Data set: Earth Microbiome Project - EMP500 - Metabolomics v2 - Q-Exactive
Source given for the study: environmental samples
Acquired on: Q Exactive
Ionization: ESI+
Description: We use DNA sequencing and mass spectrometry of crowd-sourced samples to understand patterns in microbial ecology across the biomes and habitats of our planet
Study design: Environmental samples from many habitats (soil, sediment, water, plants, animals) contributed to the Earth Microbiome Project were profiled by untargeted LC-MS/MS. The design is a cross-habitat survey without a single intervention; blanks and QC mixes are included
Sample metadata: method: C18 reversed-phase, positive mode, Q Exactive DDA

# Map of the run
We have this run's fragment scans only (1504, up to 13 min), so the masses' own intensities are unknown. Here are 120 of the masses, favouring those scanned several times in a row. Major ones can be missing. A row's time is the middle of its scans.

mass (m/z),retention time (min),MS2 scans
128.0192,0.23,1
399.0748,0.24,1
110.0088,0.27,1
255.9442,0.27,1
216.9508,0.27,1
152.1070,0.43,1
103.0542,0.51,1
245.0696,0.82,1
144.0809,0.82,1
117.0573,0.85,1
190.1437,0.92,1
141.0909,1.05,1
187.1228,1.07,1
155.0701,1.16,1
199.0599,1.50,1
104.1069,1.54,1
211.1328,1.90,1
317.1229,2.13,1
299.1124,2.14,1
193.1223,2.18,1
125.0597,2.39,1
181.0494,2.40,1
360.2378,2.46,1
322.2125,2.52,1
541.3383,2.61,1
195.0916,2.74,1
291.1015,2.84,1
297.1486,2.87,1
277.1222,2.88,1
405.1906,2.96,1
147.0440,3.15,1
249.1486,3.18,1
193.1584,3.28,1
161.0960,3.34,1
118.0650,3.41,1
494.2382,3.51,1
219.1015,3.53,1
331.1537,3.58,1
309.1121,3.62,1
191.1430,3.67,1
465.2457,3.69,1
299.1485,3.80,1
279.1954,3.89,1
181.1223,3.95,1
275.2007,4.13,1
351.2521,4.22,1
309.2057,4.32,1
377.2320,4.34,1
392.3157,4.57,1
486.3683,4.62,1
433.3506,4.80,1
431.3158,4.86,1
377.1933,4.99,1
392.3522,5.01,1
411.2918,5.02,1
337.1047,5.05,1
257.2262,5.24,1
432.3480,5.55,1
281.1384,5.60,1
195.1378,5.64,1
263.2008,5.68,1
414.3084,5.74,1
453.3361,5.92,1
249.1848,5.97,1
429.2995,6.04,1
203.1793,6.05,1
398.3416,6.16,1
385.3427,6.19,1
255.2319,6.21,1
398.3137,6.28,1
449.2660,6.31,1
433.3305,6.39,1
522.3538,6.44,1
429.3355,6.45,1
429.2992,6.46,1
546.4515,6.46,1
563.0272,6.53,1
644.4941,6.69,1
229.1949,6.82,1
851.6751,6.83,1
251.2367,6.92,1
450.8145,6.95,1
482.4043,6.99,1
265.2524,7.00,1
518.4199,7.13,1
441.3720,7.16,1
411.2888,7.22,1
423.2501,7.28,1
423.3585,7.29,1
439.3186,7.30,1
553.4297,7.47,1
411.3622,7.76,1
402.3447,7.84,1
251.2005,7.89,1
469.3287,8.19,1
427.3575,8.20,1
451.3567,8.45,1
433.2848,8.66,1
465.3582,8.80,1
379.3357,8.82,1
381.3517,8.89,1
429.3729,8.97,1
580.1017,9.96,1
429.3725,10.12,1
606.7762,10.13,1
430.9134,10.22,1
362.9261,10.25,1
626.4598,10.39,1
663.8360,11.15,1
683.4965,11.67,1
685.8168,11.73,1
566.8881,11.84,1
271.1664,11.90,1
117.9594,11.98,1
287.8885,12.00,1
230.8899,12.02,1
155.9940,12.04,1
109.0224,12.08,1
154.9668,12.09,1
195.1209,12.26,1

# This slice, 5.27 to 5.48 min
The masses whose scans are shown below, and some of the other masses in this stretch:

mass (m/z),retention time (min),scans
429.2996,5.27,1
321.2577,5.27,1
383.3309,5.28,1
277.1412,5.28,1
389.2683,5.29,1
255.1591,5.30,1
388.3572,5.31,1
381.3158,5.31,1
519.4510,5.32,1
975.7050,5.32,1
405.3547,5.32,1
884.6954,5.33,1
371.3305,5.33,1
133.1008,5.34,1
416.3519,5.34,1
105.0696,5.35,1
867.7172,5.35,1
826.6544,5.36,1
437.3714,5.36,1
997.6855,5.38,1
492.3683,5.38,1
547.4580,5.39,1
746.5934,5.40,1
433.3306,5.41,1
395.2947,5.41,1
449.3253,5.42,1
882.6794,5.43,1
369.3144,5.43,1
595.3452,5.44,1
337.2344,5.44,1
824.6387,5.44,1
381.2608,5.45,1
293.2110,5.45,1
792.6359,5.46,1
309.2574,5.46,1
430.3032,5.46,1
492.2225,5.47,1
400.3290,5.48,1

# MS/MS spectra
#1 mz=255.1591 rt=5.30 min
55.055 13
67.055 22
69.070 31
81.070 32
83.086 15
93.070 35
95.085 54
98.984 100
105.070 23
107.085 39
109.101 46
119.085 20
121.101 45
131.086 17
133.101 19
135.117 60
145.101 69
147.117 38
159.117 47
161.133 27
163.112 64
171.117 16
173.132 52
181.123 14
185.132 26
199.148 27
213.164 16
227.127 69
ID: C14H23O4+; most likely C14H22O4 as [M+H]+. No structure assigned.
Annotated peaks: m/z 227.127 C12H19O4+ (C2H4 lost) | m/z 181.123 C11H17O2+ (C3H6O2 lost) | m/z 173.132 C13H17+ | m/z 171.117 C13H15+ | m/z 163.112 C11H15O+ (C3H8O3 lost) | m/z 161.133 C12H17+ (C2H6O4 lost) | m/z 159.117 C12H15+ | m/z 147.117 C11H15+ | m/z 145.101 C11H13+ | m/z 135.117 C10H15+ | m/z 131.086 C10H11+ | m/z 119.085 C9H11+ | m/z 109.101 C8H13+ | m/z 107.085 C8H11+ | m/z 105.070 C8H9+ | m/z 95.085 C7H11+ | m/z 93.070 C7H9+ | m/z 83.086 C6H11+ | m/z 81.070 C6H9+ | m/z 69.070 C5H9+ | m/z 67.055 C5H7+ | m/z 55.055 C4H7+

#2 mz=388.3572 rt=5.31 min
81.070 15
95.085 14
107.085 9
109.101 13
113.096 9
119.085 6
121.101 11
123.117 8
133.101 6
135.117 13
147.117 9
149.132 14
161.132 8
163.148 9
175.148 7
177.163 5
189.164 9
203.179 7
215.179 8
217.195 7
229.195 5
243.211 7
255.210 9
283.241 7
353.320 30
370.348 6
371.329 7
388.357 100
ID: C26H46NO+; most likely C26H45NO as [M+H]+. No structure assigned. Likely class: Steroids and steroid derivatives.
Annotated peaks: m/z 388.357 precursor | m/z 371.329 C26H43O+ (NH3 lost) | m/z 370.348 C26H44N+ (H2O lost) | m/z 353.320 C26H41+ (H2O + NH3 lost) | m/z 243.211 C18H27+ | m/z 229.195 C17H25+ | m/z 217.195 C16H25+ | m/z 215.179 C16H23+ | m/z 203.179 C15H23+ | m/z 189.164 C14H21+ | m/z 177.163 C13H21+ | m/z 175.148 C13H19+ | m/z 163.148 C12H19+ | m/z 161.132 C12H17+ | m/z 149.132 C11H17+ | m/z 147.117 C11H15+ | m/z 135.117 C10H15+ | m/z 123.117 C9H15+ | m/z 119.085 C9H11+ | m/z 113.096 C7H13O+ | m/z 109.101 C8H13+ | m/z 107.085 C8H11+ | m/z 95.085 C7H11+ | m/z 81.070 C6H9+
Structure candidates, most likely first: CCC(=O)CCC(C)C1CCC2C3CCC4CC(N)CCC4(C)C3CCC12C as [M+H]+ (in silico), p=0.09 | CCC(=O)CCC(C)C1CCC2C3CC=C4CCCCC4(C)C3CCC12C as [M+NH4]+, p=0.07 | CC(CCC(C)(C)O)C1CCC2C3CC=C4CC(N)CCC4(C)C3CCC12C as [M+H]+, p=0.04 | something else, p=0.80

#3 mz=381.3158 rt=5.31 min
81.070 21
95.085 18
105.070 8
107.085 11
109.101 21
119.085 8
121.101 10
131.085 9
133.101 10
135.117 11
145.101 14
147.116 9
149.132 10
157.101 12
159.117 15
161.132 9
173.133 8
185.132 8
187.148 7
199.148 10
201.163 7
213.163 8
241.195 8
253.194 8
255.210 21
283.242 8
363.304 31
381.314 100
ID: Precursor loses H2O to 363.304. By mass alone: 173.133 C13H17+, 161.132 C12H17+, 159.117 C12H15+, 157.101 C12H13+, 149.132 C11H17+, 147.116 C11H15+, 145.101 C11H13+, 135.117 C10H15+, 131.085 C10H11+, 119.085 C9H11+, 109.101 C8H13+, 107.085 C8H11+, 105.070 C8H9+, 95.085 C7H11+, 81.070 C6H9+.

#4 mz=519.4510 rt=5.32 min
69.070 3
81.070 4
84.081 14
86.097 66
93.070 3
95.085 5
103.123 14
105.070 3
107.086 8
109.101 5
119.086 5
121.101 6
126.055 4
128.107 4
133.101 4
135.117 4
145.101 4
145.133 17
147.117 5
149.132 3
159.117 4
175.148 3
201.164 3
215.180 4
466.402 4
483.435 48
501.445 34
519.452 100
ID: Best ion formula, uncertain: C32H59N2O3+.
Annotated peaks: m/z 519.452 precursor | m/z 215.180 C16H23+ | m/z 201.164 C15H21+ | m/z 175.148 C13H19+ | m/z 159.117 C12H15+ | m/z 149.132 C11H17+ | m/z 147.117 C11H15+ | m/z 145.133 C7H17N2O+ | m/z 145.101 C11H13+ | m/z 135.117 C10H15+ | m/z 128.107 C7H14NO+ | m/z 126.055 C6H8NO2+ | m/z 119.086 C9H11+ | m/z 109.101 C8H13+ | m/z 107.086 C8H11+ | m/z 105.070 C8H9+ | m/z 103.123 C5H15N2+ | m/z 95.085 C7H11+ | m/z 93.070 C7H9+ | m/z 86.097 C5H12N+ | m/z 84.081 C5H10N+ | m/z 81.070 C6H9+ | m/z 69.070 C5H9+

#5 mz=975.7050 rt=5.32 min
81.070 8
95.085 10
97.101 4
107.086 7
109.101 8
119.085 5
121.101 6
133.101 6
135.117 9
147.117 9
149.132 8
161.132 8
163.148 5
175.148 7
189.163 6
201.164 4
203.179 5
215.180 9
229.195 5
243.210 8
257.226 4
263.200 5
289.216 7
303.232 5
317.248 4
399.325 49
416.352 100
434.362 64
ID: By mass alone: 163.148 C12H19+, 161.132 C12H17+, 149.132 C11H17+, 147.117 C11H15+, 135.117 C10H15+, 109.101 C8H13+, 107.086 C8H11+, 95.085 C7H11+, 81.070 C6H9+.

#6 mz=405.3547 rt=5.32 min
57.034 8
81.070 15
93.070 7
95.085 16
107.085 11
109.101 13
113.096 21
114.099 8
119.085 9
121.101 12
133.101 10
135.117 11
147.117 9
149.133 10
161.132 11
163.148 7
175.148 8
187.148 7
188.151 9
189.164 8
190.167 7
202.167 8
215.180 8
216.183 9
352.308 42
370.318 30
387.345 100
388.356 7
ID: Precursor loses H2O to 387.345, H2O + NH3 to 370.318. By mass alone: 163.148 C12H19+, 161.132 C12H17+, 149.133 C11H17+, 147.117 C11H15+, 135.117 C10H15+, 119.085 C9H11+, 113.096 C7H13O+, 109.101 C8H13+, 107.085 C8H11+, 95.085 C7H11+, 93.070 C7H9+, 81.070 C6H9+, 57.034 C3H5O+.

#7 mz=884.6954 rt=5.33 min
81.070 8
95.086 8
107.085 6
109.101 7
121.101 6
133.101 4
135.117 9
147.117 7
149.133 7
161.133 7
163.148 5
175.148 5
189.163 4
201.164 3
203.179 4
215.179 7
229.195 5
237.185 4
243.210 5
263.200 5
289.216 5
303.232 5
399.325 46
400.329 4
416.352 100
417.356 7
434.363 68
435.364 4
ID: By mass alone: 161.133 C12H17+, 149.133 C11H17+, 147.117 C11H15+, 135.117 C10H15+, 109.101 C8H13+, 107.085 C8H11+, 95.086 C7H11+, 81.070 C6H9+.

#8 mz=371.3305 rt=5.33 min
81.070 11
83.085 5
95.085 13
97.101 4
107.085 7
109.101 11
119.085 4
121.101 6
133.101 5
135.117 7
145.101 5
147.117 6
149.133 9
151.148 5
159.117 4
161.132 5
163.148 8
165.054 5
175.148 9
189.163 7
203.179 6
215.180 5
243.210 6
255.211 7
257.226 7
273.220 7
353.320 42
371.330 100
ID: Appears at about the same time as scan 2, and the two masses fit one molecule, C26H45NO, as [M+H]+ there and [M+H-NH3]+ here. The ion is then C26H43O+.
Annotated peaks: m/z 371.330 precursor | m/z 353.320 C26H41+ (H2O lost) | m/z 273.220 C19H29O+ (C7H14 lost) | m/z 257.226 C19H29+ | m/z 255.211 C19H27+ | m/z 243.210 C18H27+ | m/z 215.180 C16H23+ | m/z 203.179 C15H23+ | m/z 189.163 C14H21+ | m/z 175.148 C13H19+ | m/z 163.148 C12H19+ | m/z 161.132 C12H17+ | m/z 159.117 C12H15+ | m/z 151.148 C11H19+ | m/z 149.133 C11H17+ | m/z 147.117 C11H15+ | m/z 145.101 C11H13+ | m/z 135.117 C10H15+ | m/z 119.085 C9H11+ | m/z 109.101 C8H13+ | m/z 107.085 C8H11+ | m/z 97.101 C7H13+ | m/z 95.085 C7H11+ | m/z 83.085 C6H11+ | m/z 81.070 C6H9+

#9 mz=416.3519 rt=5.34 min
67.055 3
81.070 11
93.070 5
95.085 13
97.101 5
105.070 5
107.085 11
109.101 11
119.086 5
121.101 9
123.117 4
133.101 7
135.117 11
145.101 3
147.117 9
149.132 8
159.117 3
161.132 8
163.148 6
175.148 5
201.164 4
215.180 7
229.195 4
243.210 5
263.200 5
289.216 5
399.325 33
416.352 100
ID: Ion formula C27H46NO2+; adduct and structure open. Likely class: Steroids and steroid derivatives.
Annotated peaks: m/z 416.352 precursor | m/z 399.325 C27H43O2+ (NH3 lost) | m/z 289.216 C19H29O2+ | m/z 263.200 C17H27O2+ | m/z 243.210 C18H27+ | m/z 229.195 C17H25+ | m/z 215.180 C16H23+ | m/z 201.164 C15H21+ | m/z 175.148 C13H19+ | m/z 163.148 C12H19+ | m/z 161.132 C12H17+ | m/z 159.117 C12H15+ | m/z 149.132 C11H17+ | m/z 147.117 C11H15+ | m/z 145.101 C11H13+ | m/z 135.117 C10H15+ | m/z 123.117 C9H15+ | m/z 119.086 C9H11+ | m/z 109.101 C8H13+ | m/z 107.085 C8H11+ | m/z 105.070 C8H9+ | m/z 97.101 C7H13+ | m/z 95.085 C7H11+ | m/z 93.070 C7H9+ | m/z 81.070 C6H9+ | m/z 67.055 C5H7+

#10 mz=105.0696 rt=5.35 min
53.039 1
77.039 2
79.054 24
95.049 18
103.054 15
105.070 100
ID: Ion formula C8H9+; adduct and structure open.

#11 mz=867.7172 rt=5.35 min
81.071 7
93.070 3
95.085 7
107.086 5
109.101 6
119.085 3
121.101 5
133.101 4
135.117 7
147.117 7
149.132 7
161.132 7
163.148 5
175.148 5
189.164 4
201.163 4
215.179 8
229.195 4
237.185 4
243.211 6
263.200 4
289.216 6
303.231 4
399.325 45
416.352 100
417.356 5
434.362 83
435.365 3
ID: Best ion formula, uncertain: C54H95N2O6+. Another ion of the same compound would help confirm this.
Annotated peaks: m/z 434.362 C27H48NO3+ | m/z 416.352 C27H46NO2+ | m/z 399.325 C27H43O2+ | m/z 303.231 C20H31O2+ | m/z 289.216 C19H29O2+ | m/z 263.200 C17H27O2+ | m/z 243.211 C18H27+ | m/z 237.185 C15H25O2+ | m/z 215.179 C16H23+ | m/z 201.163 C15H21+ | m/z 189.164 C14H21+ | m/z 175.148 C13H19+ | m/z 163.148 C12H19+ | m/z 161.132 C12H17+ | m/z 149.132 C11H17+ | m/z 147.117 C11H15+ | m/z 135.117 C10H15+ | m/z 109.101 C8H13+ | m/z 107.086 C8H11+ | m/z 95.085 C7H11+

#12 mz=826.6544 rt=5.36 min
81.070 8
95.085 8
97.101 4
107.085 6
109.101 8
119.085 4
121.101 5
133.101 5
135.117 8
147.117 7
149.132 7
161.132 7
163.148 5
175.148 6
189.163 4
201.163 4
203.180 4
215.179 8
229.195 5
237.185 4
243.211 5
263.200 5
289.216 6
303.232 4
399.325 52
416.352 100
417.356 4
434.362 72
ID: Best ion formula, uncertain: C51H88NO7+.
Annotated peaks: m/z 434.362 C27H48NO3+ | m/z 416.352 C27H46NO2+ | m/z 399.325 C27H43O2+ | m/z 303.232 C20H31O2+ | m/z 289.216 C19H29O2+ | m/z 263.200 C17H27O2+ | m/z 243.211 C18H27+ | m/z 229.195 C17H25+ | m/z 215.179 C16H23+ | m/z 203.180 C15H23+ | m/z 189.163 C14H21+ | m/z 175.148 C13H19+ | m/z 163.148 C12H19+ | m/z 161.132 C12H17+ | m/z 149.132 C11H17+ | m/z 147.117 C11H15+ | m/z 135.117 C10H15+ | m/z 109.101 C8H13+ | m/z 107.085 C8H11+ | m/z 95.085 C7H11+ | m/z 81.070 C6H9+

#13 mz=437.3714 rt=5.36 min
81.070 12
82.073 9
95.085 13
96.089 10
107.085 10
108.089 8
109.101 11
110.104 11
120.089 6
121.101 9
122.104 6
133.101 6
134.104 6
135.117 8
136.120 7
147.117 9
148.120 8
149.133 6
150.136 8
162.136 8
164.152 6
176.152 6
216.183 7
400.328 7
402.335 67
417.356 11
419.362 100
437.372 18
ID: Precursor loses H2O to 419.362, H2O + NH3 to 402.335. By mass alone: 147.117 C11H15+, 135.117 C10H15+, 109.101 C8H13+, 107.085 C8H11+, 95.085 C7H11+, 81.070 C6H9+.

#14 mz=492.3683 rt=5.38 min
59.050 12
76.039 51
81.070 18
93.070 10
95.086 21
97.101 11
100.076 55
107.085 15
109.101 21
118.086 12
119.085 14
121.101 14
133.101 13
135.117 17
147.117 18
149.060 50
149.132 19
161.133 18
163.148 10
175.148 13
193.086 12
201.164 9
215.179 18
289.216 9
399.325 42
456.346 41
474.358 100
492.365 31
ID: C29H50NO5+; most likely C29H49NO5 as [M+H]+. No structure assigned. Likely class: Steroids and steroid derivatives.
Annotated peaks: m/z 492.365 precursor | m/z 474.358 C29H48NO4+ (H2O lost) | m/z 456.346 C29H46NO3+ (2 H2O lost) | m/z 399.325 C27H43O2+ (C2H7NO3 lost) | m/z 289.216 C19H29O2+ | m/z 215.179 C16H23+ | m/z 201.164 C15H21+ | m/z 193.086 C11H13O3+ | m/z 175.148 C13H19+ | m/z 163.148 C12H19+ | m/z 161.133 C12H17+ | m/z 149.132 C11H17+ | m/z 149.060 C9H9O2+ | m/z 147.117 C11H15+ | m/z 135.117 C10H15+ | m/z 119.085 C9H11+ | m/z 118.086 C5H12NO2+ | m/z 109.101 C8H13+ | m/z 107.085 C8H11+ | m/z 100.076 C5H10NO+ | m/z 97.101 C7H13+ | m/z 95.086 C7H11+ | m/z 93.070 C7H9+ | m/z 81.070 C6H9+ | m/z 76.039 C2H6NO2+ | m/z 59.050 C3H7O+
Structure candidates for C29H49NO5 [M+H]+, most likely first: CC(C)C(NC1CCC2(C)C(C1)CC(O)C1C2CCC2(C)C(C(C)CCC(=O)O)CCC12)C(=O)O, p=0.22 | CC(CCCC(C)C1CCC2C3C(O)CC4CC(NCC(=O)O)CCC4(C)C3CCC12C)C(=O)O (in silico), p=0.06 | something else, p=0.72

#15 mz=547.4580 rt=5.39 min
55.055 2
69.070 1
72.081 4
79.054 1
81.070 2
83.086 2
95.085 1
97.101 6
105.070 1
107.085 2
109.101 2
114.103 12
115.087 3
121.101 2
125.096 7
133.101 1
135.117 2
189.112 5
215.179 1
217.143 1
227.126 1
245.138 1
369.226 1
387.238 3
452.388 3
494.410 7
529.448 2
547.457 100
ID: C32H59N4O3+; most likely C32H58N4O3 as [M+H]+. No structure assigned.
Annotated peaks: m/z 547.457 precursor | m/z 529.448 C32H57N4O2+ (H2O lost) | m/z 494.410 C32H52N3O+ (2 H2O + NH3 lost) | m/z 452.388 C31H50NO+ | m/z 227.126 C10H17N3O3+• | m/z 215.179 C16H23+ | m/z 135.117 C10H15+ | m/z 125.096 C8H13O+ | m/z 115.087 C5H11N2O+ | m/z 114.103 C5H12N3+ | m/z 109.101 C8H13+ | m/z 107.085 C8H11+ | m/z 105.070 C8H9+ | m/z 97.101 C7H13+ | m/z 95.085 C7H11+ | m/z 83.086 C6H11+ | m/z 81.070 C6H9+ | m/z 79.054 C6H7+ | m/z 72.081 C4H10N+ | m/z 69.070 C5H9+ | m/z 55.055 C4H7+

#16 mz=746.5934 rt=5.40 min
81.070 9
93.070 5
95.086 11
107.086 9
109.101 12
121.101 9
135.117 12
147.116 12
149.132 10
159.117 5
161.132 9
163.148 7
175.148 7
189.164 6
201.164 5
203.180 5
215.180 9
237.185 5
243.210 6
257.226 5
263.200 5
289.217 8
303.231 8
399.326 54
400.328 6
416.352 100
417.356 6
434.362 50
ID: Candidate ion formulas, none certain: C45H80NO7+ 0.77. Top candidate: [M+H]+ of C45H79NO7. If C45H80NO7+: fragments: 434.362 C27H48NO3+, 416.352 C27H46NO2+, 399.326 C27H43O2+, 303.231 C20H31O2+, 289.217 C19H29O2+, 263.200 C17H27O2+, 257.226 C19H29+, 243.210 C18H27+, 237.185 C15H25O2+, 215.180 C16H23+, 203.180 C15H23+, 201.164 C15H21+, 189.164 C14H21+, 175.148 C13H19+, 163.148 C12H19+, 161.132 C12H17+, 159.117 C12H15+, 149.132 C11H17+, 147.116 C11H15+, 135.117 C10H15+, 109.101 C8H13+, 107.086 C8H11+, 95.086 C7H11+, 93.070 C7H9+, 81.070 C6H9+.

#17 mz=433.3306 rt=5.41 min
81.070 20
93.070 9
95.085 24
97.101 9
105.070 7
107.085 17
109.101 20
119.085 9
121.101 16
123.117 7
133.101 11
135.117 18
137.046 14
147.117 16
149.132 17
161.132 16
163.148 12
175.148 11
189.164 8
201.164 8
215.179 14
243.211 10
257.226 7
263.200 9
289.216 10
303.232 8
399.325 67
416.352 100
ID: Best ion formula, uncertain: C27H45O4+.
Annotated peaks: m/z 303.232 C20H31O2+ | m/z 289.216 C19H29O2+ | m/z 263.200 C17H27O2+ | m/z 257.226 C19H29+ | m/z 243.211 C18H27+ | m/z 215.179 C16H23+ | m/z 201.164 C15H21+ | m/z 189.164 C14H21+ | m/z 175.148 C13H19+ | m/z 163.148 C12H19+ | m/z 161.132 C12H17+ | m/z 149.132 C11H17+ | m/z 147.117 C11H15+ | m/z 135.117 C10H15+ | m/z 123.117 C9H15+ | m/z 119.085 C9H11+ | m/z 109.101 C8H13+ | m/z 107.085 C8H11+ | m/z 105.070 C8H9+ | m/z 97.101 C7H13+ | m/z 95.085 C7H11+ | m/z 93.070 C7H9+ | m/z 81.070 C6H9+

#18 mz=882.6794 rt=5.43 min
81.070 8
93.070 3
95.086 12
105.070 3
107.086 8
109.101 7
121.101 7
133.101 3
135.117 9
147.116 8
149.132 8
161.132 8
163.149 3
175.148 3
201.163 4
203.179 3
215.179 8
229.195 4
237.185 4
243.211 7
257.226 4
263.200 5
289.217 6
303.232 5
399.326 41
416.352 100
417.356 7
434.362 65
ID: By mass alone: 161.132 C12H17+, 149.132 C11H17+, 147.116 C11H15+, 135.117 C10H15+, 109.101 C8H13+, 107.086 C8H11+, 95.086 C7H11+, 81.070 C6H9+.

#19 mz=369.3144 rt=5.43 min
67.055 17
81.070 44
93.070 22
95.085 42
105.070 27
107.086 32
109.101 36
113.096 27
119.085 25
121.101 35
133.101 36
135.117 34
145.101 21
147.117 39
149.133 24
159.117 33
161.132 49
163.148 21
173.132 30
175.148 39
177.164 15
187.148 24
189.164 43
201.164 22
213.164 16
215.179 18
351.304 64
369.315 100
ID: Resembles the [M+H-H2O]+ spectrum of 24-oxocholesterol (LMST01010133) (CC(C)C(=O)CCC(C)C1CCC2C3CC=C4CC(O)CCC4(C)C3CCC12C, m/z 383.3308); the precursor differs by -CH2. That gives C26H41O+. The link is tentative.
Annotated peaks: m/z 369.315 precursor | m/z 351.304 C26H39+ (H2O lost) | m/z 215.179 C16H23+ | m/z 213.164 C16H21+ | m/z 201.164 C15H21+ | m/z 189.164 C14H21+ | m/z 187.148 C14H19+ | m/z 177.164 C13H21+ | m/z 175.148 C13H19+ | m/z 173.132 C13H17+ | m/z 163.148 C12H19+ | m/z 161.132 C12H17+ | m/z 159.117 C12H15+ | m/z 149.133 C11H17+ | m/z 147.117 C11H15+ | m/z 145.101 C11H13+ | m/z 135.117 C10H15+ | m/z 119.085 C9H11+ | m/z 113.096 C7H13O+ | m/z 109.101 C8H13+ | m/z 107.086 C8H11+ | m/z 105.070 C8H9+ | m/z 95.085 C7H11+ | m/z 93.070 C7H9+ | m/z 81.070 C6H9+ | m/z 67.055 C5H7+

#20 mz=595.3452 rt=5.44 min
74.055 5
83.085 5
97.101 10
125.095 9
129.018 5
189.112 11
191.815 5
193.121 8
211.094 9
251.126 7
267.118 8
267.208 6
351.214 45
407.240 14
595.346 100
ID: C30H52NaO10+; most likely C30H52O10 as [M+Na]+. No structure assigned.
Annotated peaks: m/z 595.346 precursor | m/z 407.240 C21H36NaO6+ | m/z 351.214 C18H32NaO5+ | m/z 251.126 C12H20NaO4+ | m/z 211.094 C9H16NaO4+ | m/z 193.121 C10H18NaO2+ | m/z 189.112 C9H17O4+ | m/z 129.018 C5H5O4+ | m/z 125.095 C8H13O+ | m/z 97.101 C7H13+ | m/z 83.085 C6H11+

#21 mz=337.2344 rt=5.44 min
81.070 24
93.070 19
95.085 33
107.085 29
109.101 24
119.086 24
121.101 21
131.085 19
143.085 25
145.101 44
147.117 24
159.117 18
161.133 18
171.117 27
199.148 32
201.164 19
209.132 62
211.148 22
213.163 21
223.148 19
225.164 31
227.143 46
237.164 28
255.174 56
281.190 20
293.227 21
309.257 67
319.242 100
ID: Best ion formula, uncertain: C18H34NaO4+. This scan alone may not settle the call.

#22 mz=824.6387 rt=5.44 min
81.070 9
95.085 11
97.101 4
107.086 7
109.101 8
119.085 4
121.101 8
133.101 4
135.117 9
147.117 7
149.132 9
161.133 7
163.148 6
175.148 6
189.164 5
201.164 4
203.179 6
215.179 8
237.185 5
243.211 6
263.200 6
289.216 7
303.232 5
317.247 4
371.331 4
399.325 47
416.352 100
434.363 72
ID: By mass alone: 163.148 C12H19+, 161.133 C12H17+, 149.132 C11H17+, 147.117 C11H15+, 135.117 C10H15+, 109.101 C8H13+, 107.086 C8H11+, 95.085 C7H11+, 81.070 C6H9+.

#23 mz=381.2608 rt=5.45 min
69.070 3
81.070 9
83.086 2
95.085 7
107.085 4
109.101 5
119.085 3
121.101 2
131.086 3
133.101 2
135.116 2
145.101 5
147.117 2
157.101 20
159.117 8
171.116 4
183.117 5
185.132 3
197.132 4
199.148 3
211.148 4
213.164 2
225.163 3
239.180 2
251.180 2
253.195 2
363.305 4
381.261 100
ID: Best ion formula, uncertain: C20H38NaO5+. This scan alone may not settle the call.
Annotated peaks: m/z 381.261 precursor | m/z 253.195 C19H25+ | m/z 239.180 C18H23+ | m/z 225.163 C17H21+ | m/z 199.148 C15H19+ | m/z 197.132 C15H17+ | m/z 185.132 C14H17+ | m/z 183.117 C14H15+ | m/z 171.116 C13H15+ | m/z 159.117 C12H15+ | m/z 157.101 C12H13+ | m/z 147.117 C11H15+ | m/z 145.101 C11H13+ | m/z 135.116 C10H15+ | m/z 131.086 C10H11+ | m/z 119.085 C9H11+ | m/z 109.101 C8H13+ | m/z 107.085 C8H11+ | m/z 95.085 C7H11+ | m/z 83.086 C6H11+ | m/z 81.070 C6H9+ | m/z 69.070 C5H9+

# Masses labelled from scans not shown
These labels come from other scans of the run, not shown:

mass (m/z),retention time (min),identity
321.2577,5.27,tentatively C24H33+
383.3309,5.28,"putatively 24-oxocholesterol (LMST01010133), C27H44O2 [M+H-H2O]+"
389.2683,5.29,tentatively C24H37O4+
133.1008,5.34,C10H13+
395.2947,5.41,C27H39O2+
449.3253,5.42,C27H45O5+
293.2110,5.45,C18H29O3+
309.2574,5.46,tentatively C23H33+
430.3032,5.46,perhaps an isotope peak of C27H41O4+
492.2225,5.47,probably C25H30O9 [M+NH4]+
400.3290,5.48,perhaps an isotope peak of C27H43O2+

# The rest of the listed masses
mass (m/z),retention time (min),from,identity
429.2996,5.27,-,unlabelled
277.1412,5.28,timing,probably [M+Na]+ of the molecule that gives 255.1591 (C14H22O4)
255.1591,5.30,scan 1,probably C14H22O4 [M+H]+
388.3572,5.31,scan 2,probably C26H45NO [M+H]+
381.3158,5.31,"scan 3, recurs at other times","unlabelled (perhaps background, or a peak's tail)"
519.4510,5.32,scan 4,tentatively C32H59N2O3+
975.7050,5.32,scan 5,unlabelled
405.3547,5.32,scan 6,unlabelled
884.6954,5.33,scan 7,unlabelled
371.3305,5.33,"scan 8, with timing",probably [M+H-NH3]+ of the molecule that gives 388.3572 (C26H45NO)
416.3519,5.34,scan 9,C27H46NO2+
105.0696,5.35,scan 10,probably C8H9+
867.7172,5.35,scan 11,tentatively C54H95N2O6+
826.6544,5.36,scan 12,tentatively C51H88NO7+
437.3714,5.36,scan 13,unlabelled
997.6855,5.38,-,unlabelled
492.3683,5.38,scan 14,probably C29H49NO5 [M+H]+
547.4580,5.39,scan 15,probably C32H58N4O3 [M+H]+
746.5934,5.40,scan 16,unlabelled
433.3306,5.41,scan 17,tentatively C27H45O4+
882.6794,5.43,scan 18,unlabelled
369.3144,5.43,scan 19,C26H41O+
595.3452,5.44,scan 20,probably C30H52O10 [M+Na]+
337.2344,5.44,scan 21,tentatively C18H34NaO4+
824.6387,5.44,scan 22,unlabelled
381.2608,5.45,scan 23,tentatively C20H38NaO5+
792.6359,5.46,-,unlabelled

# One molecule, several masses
- At 5.30 min, 2 masses probably come from one molecule, C14H22O4: 255.1591 [M+H]+ and 277.1412 [M+Na]+.
- At 5.31 min, 2 masses probably come from one molecule, C26H45NO: 388.3572 [M+H]+ and 371.3305 [M+H-NH3]+.